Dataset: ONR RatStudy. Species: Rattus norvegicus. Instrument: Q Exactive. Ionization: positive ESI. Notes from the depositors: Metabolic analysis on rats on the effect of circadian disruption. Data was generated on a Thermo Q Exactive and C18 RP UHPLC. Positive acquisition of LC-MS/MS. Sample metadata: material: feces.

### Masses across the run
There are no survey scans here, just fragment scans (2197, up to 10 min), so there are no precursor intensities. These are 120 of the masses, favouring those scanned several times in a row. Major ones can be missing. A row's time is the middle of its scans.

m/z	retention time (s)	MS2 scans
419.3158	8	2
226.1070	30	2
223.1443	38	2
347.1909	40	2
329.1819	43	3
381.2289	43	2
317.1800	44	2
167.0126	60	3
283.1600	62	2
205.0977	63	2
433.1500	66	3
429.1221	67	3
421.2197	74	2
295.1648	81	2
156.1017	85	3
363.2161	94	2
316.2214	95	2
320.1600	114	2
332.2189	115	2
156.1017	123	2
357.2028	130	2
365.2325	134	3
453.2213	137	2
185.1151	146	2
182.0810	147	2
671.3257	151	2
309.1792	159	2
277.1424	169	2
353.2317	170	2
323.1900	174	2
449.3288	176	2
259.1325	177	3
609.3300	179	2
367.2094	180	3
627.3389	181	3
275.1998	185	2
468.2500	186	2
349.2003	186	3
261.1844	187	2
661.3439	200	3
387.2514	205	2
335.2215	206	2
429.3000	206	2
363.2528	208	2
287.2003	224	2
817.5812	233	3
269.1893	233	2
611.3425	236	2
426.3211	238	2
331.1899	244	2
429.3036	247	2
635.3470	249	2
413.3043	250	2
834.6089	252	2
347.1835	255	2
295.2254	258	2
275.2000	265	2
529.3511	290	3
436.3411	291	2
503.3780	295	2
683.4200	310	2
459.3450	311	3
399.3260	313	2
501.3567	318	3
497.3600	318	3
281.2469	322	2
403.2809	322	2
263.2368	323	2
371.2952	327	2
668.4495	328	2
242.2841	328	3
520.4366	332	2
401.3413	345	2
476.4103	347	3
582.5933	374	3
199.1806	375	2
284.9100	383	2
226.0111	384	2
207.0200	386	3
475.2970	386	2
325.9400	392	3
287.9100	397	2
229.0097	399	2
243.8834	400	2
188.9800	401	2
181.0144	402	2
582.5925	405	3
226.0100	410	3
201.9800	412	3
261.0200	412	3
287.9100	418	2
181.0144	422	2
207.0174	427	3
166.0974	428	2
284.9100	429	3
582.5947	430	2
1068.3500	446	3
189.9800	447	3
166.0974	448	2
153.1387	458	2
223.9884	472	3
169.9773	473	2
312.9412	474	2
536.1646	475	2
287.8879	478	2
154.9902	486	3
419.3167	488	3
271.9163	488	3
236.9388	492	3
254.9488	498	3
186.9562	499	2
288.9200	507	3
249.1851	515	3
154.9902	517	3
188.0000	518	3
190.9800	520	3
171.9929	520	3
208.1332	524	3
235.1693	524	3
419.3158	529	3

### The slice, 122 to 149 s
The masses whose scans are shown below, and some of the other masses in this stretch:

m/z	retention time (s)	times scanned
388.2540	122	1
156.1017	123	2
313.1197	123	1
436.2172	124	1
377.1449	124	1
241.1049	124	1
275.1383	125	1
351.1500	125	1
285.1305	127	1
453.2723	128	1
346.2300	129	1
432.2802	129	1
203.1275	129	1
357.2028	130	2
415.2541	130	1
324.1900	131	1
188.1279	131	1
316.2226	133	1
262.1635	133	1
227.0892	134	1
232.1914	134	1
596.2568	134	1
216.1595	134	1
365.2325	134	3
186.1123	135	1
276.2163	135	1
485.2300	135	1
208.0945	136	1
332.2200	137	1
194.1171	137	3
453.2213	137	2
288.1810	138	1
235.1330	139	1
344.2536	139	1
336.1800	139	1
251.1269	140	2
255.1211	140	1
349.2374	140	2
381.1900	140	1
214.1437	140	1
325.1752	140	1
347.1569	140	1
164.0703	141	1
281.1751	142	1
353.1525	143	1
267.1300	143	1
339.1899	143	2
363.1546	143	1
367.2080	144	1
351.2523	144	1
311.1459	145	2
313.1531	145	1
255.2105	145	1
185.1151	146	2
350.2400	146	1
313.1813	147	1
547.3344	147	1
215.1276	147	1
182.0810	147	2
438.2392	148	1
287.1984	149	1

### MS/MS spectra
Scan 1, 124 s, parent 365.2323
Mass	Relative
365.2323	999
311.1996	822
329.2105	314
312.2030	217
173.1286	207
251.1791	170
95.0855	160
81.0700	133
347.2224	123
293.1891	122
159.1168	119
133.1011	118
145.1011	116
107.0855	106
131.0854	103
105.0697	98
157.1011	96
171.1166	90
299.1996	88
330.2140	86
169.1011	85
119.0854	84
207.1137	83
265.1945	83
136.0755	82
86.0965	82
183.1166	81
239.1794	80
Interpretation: Ion C21H33O5+, likely [M+H]+ of C21H32O5; structure open.
Structure candidates for C21H32O5 [M+H]+, most likely first: 18-Hydroxy-11-dehydrotetrahydrocorticosterone, CC12CCC(O)CC1CCC1C2C(=O)CC2(CO)C(C(=O)CO)CCC12 (14%); Tetrahydrocortisone, CC12CCC(O)CC1CCC1C2C(=O)CC2(C)C1CCC2(O)C(=O)CO (8%); Tetrahydroaldosterone, CC12CCC(O)CC1CCC1C2C2CC3(C(O)O2)C(C(=O)CO)CCC13 (4%); other (74%)

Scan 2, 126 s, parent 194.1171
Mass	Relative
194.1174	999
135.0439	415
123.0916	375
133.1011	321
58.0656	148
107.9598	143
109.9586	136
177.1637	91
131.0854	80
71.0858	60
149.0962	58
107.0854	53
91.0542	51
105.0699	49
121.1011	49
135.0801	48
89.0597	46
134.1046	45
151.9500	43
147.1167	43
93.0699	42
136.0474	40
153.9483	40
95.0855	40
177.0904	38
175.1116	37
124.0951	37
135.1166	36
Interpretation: Ion formula C11H16NO2+; adduct and structure open.

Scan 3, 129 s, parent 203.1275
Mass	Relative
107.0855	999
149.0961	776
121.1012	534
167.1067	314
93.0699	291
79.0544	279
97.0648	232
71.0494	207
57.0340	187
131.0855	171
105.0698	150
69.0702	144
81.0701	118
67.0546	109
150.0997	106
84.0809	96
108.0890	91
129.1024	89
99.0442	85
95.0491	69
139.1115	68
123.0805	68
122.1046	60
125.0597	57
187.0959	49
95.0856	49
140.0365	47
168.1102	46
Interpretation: Ion C10H19O4+, likely [M+H]+ of C10H18O4; structure open.

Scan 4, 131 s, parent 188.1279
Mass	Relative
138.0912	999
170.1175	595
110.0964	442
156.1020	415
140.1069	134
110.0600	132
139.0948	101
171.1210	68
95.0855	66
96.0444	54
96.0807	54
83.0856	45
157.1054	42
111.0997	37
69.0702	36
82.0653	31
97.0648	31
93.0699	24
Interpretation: Ion C9H18NO3+, likely [M+H]+ of C9H17NO3; structure open.

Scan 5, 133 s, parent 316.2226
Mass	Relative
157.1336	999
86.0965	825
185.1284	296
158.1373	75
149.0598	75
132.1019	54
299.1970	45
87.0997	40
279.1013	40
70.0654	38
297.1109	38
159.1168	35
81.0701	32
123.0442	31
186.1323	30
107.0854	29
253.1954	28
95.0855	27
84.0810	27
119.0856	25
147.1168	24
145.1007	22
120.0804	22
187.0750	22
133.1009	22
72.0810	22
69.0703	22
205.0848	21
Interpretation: Ion C15H30N3O4+, likely [M+H]+ of C15H29N3O4; structure open.
Structure candidates for C15H29N3O4 [M+H]+, most likely first: Ala-Ile-Ile, CCC(C)C(NC(=O)C(NC(=O)C(C)N)C(C)CC)C(=O)O (8%); Ala-Ile-Leu, CCC(C)C(NC(=O)C(C)N)C(=O)NC(CC(C)C)C(=O)O (6%); Ala-Leu-Ile, CCC(C)C(NC(=O)C(CC(C)C)NC(=O)C(C)N)C(=O)O (5%); Ala-Leu-Leu, CC(C)CC(NC(=O)C(CC(C)C)NC(=O)C(C)N)C(=O)O (3%); other (78%)

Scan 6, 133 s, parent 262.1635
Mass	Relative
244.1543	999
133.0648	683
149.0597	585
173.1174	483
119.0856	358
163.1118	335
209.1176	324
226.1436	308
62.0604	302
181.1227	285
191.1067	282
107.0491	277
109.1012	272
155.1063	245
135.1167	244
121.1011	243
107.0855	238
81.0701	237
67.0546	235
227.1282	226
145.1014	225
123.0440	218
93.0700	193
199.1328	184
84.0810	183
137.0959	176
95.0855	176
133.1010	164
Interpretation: Ion C12H24NO5+, likely [M+H]+ of C12H23NO5; structure open.

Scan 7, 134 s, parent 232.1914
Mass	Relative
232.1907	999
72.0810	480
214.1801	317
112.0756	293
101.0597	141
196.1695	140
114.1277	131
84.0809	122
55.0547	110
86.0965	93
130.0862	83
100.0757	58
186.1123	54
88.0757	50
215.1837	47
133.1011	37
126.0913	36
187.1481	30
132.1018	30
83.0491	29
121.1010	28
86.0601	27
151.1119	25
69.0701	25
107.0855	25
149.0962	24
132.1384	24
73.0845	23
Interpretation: Ion C12H26NO3+, likely [M+H]+ of C12H25NO3; structure open.

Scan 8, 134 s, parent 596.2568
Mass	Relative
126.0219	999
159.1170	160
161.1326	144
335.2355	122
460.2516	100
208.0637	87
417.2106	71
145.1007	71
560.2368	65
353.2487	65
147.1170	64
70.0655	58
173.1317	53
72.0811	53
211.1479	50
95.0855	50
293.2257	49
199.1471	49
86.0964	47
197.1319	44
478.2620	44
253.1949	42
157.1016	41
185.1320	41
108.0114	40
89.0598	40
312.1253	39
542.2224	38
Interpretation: Ion C26H46NO10S2+, likely [M+H]+ of C26H45NO10S2; structure open. Class: Steroids and steroid derivatives.

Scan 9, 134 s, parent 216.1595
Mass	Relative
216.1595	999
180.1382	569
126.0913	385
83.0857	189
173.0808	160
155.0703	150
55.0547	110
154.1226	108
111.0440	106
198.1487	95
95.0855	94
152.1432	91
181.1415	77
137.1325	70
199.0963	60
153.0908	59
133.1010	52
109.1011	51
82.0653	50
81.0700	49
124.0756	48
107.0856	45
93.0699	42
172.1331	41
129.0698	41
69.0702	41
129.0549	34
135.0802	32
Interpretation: Ion formula C11H22NO3+; adduct and structure open.

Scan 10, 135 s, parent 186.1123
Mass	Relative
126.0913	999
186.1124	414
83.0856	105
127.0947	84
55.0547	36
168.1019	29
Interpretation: Ion formula C9H16NO3+; adduct and structure open.

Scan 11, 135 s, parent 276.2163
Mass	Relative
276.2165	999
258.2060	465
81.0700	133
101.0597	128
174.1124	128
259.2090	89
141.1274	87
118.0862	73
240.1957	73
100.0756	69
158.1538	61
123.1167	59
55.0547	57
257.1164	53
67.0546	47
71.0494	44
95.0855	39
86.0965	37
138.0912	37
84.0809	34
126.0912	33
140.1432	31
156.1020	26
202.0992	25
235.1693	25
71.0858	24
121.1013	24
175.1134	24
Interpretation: Ion C14H30NO4+, likely [M+H]+ of C14H29NO4; structure open.

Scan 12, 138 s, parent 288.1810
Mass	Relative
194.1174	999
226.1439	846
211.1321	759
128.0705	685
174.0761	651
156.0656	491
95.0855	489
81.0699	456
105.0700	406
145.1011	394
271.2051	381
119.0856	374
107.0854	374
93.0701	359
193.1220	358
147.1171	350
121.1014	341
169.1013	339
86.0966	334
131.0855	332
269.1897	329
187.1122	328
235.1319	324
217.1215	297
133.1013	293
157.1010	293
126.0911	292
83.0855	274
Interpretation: Best ion formula, uncertain: C14H26NO5+.

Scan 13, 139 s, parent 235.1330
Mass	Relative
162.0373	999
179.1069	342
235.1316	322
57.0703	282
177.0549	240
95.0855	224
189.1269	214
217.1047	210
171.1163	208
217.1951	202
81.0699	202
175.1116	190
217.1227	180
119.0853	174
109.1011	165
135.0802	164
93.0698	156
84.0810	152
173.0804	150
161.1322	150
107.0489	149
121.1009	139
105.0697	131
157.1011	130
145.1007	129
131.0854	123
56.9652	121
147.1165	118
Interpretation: Mass differences fit H2O to 217.1227, CH2O2 to 189.1269, C2H4O2 to 175.1116, CH2O2 + H2O to 171.1163. Low-mass fragments fit 171.1163 C13H15+, 119.0853 C9H11+, 95.0855 C7H11+, 81.0699 C6H9+, 57.0703 C4H9+.

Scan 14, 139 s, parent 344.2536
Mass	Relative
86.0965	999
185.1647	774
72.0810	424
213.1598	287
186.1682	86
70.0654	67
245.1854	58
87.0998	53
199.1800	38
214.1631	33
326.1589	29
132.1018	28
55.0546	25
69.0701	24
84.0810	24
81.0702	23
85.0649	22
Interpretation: Ion C17H34N3O4+, likely [M+H]+ of C17H33N3O4; structure open.
Structure candidates for C17H33N3O4 [M+H]+, most likely first: Val-Ile-Ile, CCC(C)C(NC(=O)C(NC(=O)C(N)C(C)C)C(C)CC)C(=O)O (6%); Val-Ile-Leu, CCC(C)C(NC(=O)C(N)C(C)C)C(=O)NC(CC(C)C)C(=O)O (4%); Val-Leu-Ile, CCC(C)C(NC(=O)C(CC(C)C)NC(=O)C(N)C(C)C)C(=O)O (3%); other (87%)

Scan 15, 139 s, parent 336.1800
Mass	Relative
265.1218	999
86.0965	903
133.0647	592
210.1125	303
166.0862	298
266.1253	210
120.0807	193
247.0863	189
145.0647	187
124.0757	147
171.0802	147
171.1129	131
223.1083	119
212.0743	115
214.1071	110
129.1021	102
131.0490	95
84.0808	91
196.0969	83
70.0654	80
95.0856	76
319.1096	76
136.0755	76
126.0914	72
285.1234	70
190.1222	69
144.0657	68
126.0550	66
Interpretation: Ion formula C18H26NO5+; adduct and structure open. This scan alone may not settle the call.

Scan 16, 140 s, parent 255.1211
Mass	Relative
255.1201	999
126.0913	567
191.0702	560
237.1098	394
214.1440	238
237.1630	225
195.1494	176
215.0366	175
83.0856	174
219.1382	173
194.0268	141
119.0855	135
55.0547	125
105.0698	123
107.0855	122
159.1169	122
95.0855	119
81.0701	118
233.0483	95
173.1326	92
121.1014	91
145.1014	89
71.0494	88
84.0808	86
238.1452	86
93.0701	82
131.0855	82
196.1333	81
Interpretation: Mass differences fit H2O to 237.1098. Low-mass fragments fit 119.0855 C9H11+, 107.0855 C8H11+, 105.0698 C8H9+, 83.0856 C6H11+, 55.0547 C4H7+.

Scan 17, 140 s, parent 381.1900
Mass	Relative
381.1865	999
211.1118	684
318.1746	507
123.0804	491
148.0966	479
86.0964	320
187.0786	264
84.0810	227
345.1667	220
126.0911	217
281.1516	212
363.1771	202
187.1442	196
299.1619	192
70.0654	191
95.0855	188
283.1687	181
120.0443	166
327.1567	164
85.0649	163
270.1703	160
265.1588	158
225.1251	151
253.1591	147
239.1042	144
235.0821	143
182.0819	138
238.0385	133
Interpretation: Low-mass fragments fit 148.0966 C6H14NO3+, 95.0855 C7H11+, 86.0964 C5H12N+, 84.0810 C5H10N+, 70.0654 C4H8N+.

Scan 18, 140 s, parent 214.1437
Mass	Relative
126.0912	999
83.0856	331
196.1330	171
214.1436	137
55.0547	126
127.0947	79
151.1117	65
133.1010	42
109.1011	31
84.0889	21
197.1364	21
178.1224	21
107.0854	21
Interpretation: Ion formula C11H20NO3+; adduct and structure open.

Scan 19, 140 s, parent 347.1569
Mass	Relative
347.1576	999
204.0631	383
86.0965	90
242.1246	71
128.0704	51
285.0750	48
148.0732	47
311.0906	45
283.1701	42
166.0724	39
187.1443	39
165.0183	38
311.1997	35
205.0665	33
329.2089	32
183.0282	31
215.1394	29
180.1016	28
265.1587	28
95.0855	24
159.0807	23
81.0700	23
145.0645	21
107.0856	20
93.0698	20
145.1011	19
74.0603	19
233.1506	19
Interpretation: Best ion formula, uncertain: C16H24N2NaO5+.

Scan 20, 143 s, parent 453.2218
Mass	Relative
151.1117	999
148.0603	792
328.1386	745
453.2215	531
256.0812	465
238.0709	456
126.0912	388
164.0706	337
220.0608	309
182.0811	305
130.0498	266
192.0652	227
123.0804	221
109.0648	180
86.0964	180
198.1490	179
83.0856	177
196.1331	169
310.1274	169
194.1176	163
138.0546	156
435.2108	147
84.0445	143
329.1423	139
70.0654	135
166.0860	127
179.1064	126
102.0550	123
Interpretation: Ion C22H33N2O8+, likely [M+H]+ of C22H32N2O8; structure open.

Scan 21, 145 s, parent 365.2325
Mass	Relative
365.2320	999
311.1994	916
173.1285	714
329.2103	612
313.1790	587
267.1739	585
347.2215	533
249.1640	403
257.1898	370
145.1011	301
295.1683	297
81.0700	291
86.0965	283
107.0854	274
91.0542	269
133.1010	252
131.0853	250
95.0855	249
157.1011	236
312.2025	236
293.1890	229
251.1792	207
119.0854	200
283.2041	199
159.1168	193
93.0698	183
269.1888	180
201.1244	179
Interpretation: Mass differences fit H2O to 347.2215, 2 H2O to 329.2103. Low-mass fragments fit 145.1011 C11H13+, 107.0854 C8H11+, 91.0542 C7H7+, 86.0965 C5H12N+, 81.0700 C6H9+.

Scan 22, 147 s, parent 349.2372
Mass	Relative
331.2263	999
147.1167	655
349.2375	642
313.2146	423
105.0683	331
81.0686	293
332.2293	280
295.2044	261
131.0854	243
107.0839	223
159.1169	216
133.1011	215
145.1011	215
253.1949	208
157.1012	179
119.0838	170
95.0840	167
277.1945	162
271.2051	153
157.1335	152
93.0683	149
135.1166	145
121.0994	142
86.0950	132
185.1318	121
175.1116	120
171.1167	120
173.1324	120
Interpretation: Mass differences fit H2O to 331.2263, 3 H2O to 295.2044. Low-mass fragments fit 159.1169 C12H15+, 157.1012 C12H13+, 147.1167 C11H15+, 145.1011 C11H13+, 131.0854 C10H11+.

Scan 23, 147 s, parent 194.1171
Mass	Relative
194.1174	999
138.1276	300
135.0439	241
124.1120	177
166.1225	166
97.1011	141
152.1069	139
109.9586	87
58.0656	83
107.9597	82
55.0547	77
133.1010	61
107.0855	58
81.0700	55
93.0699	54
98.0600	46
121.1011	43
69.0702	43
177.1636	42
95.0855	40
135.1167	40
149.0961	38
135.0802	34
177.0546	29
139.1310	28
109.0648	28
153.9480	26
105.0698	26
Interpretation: Best ion formula, uncertain: C11H16NO2+.

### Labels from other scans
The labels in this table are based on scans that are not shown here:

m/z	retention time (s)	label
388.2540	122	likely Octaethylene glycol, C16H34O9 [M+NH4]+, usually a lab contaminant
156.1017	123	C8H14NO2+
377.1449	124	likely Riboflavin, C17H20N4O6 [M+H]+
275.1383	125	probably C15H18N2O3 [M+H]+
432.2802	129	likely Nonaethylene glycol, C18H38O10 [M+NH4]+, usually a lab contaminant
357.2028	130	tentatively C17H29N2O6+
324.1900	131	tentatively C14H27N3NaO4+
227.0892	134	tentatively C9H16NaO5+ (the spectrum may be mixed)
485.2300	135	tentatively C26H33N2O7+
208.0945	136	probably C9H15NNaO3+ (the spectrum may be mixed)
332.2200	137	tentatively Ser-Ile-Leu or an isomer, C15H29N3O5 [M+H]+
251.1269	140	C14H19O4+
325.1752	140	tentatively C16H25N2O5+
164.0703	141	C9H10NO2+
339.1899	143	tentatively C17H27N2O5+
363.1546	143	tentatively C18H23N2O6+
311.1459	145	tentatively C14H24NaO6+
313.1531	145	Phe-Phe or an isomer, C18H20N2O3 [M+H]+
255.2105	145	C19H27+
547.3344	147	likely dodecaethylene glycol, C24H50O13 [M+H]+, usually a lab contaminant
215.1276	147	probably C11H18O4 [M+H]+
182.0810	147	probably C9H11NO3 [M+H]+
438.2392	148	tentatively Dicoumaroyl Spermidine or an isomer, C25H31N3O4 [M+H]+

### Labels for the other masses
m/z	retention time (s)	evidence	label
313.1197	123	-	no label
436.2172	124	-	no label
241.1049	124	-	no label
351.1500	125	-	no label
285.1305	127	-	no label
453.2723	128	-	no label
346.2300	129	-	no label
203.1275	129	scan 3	probably C10H18O4 [M+H]+
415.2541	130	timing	probably [M+H]+ of the molecule that gives 432.2802 (likely Nonaethylene glycol), usually a lab contaminant
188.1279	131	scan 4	probably C9H17NO3 [M+H]+
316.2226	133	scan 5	probably C15H29N3O4 [M+H]+
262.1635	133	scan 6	probably C12H23NO5 [M+H]+
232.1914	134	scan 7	probably C12H25NO3 [M+H]+
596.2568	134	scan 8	probably C26H45NO10S2 [M+H]+
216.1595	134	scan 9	C11H22NO3+
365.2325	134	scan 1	probably C21H32O5 [M+H]+
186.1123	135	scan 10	C9H16NO3+
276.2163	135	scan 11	probably C14H29NO4 [M+H]+
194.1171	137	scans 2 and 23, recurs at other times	C11H16NO2+ (perhaps background, or a peak's tail)
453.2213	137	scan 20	probably C22H32N2O8 [M+H]+
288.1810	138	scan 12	tentatively C14H26NO5+
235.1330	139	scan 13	no label
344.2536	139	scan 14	probably C17H33N3O4 [M+H]+
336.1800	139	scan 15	probably C18H26NO5+
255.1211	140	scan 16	no label
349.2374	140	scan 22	no label
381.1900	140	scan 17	no label
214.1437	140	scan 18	C11H20NO3+
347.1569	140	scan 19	tentatively C16H24N2NaO5+
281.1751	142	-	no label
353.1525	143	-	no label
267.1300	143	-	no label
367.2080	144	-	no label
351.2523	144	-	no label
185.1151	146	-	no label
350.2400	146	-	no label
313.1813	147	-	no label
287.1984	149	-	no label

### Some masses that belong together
- At 129 s, 2 masses probably come from one molecule, likely Nonaethylene glycol (C18H38O10), usually a lab contaminant: 432.2802 [M+NH4]+ and 415.2541 [M+H]+.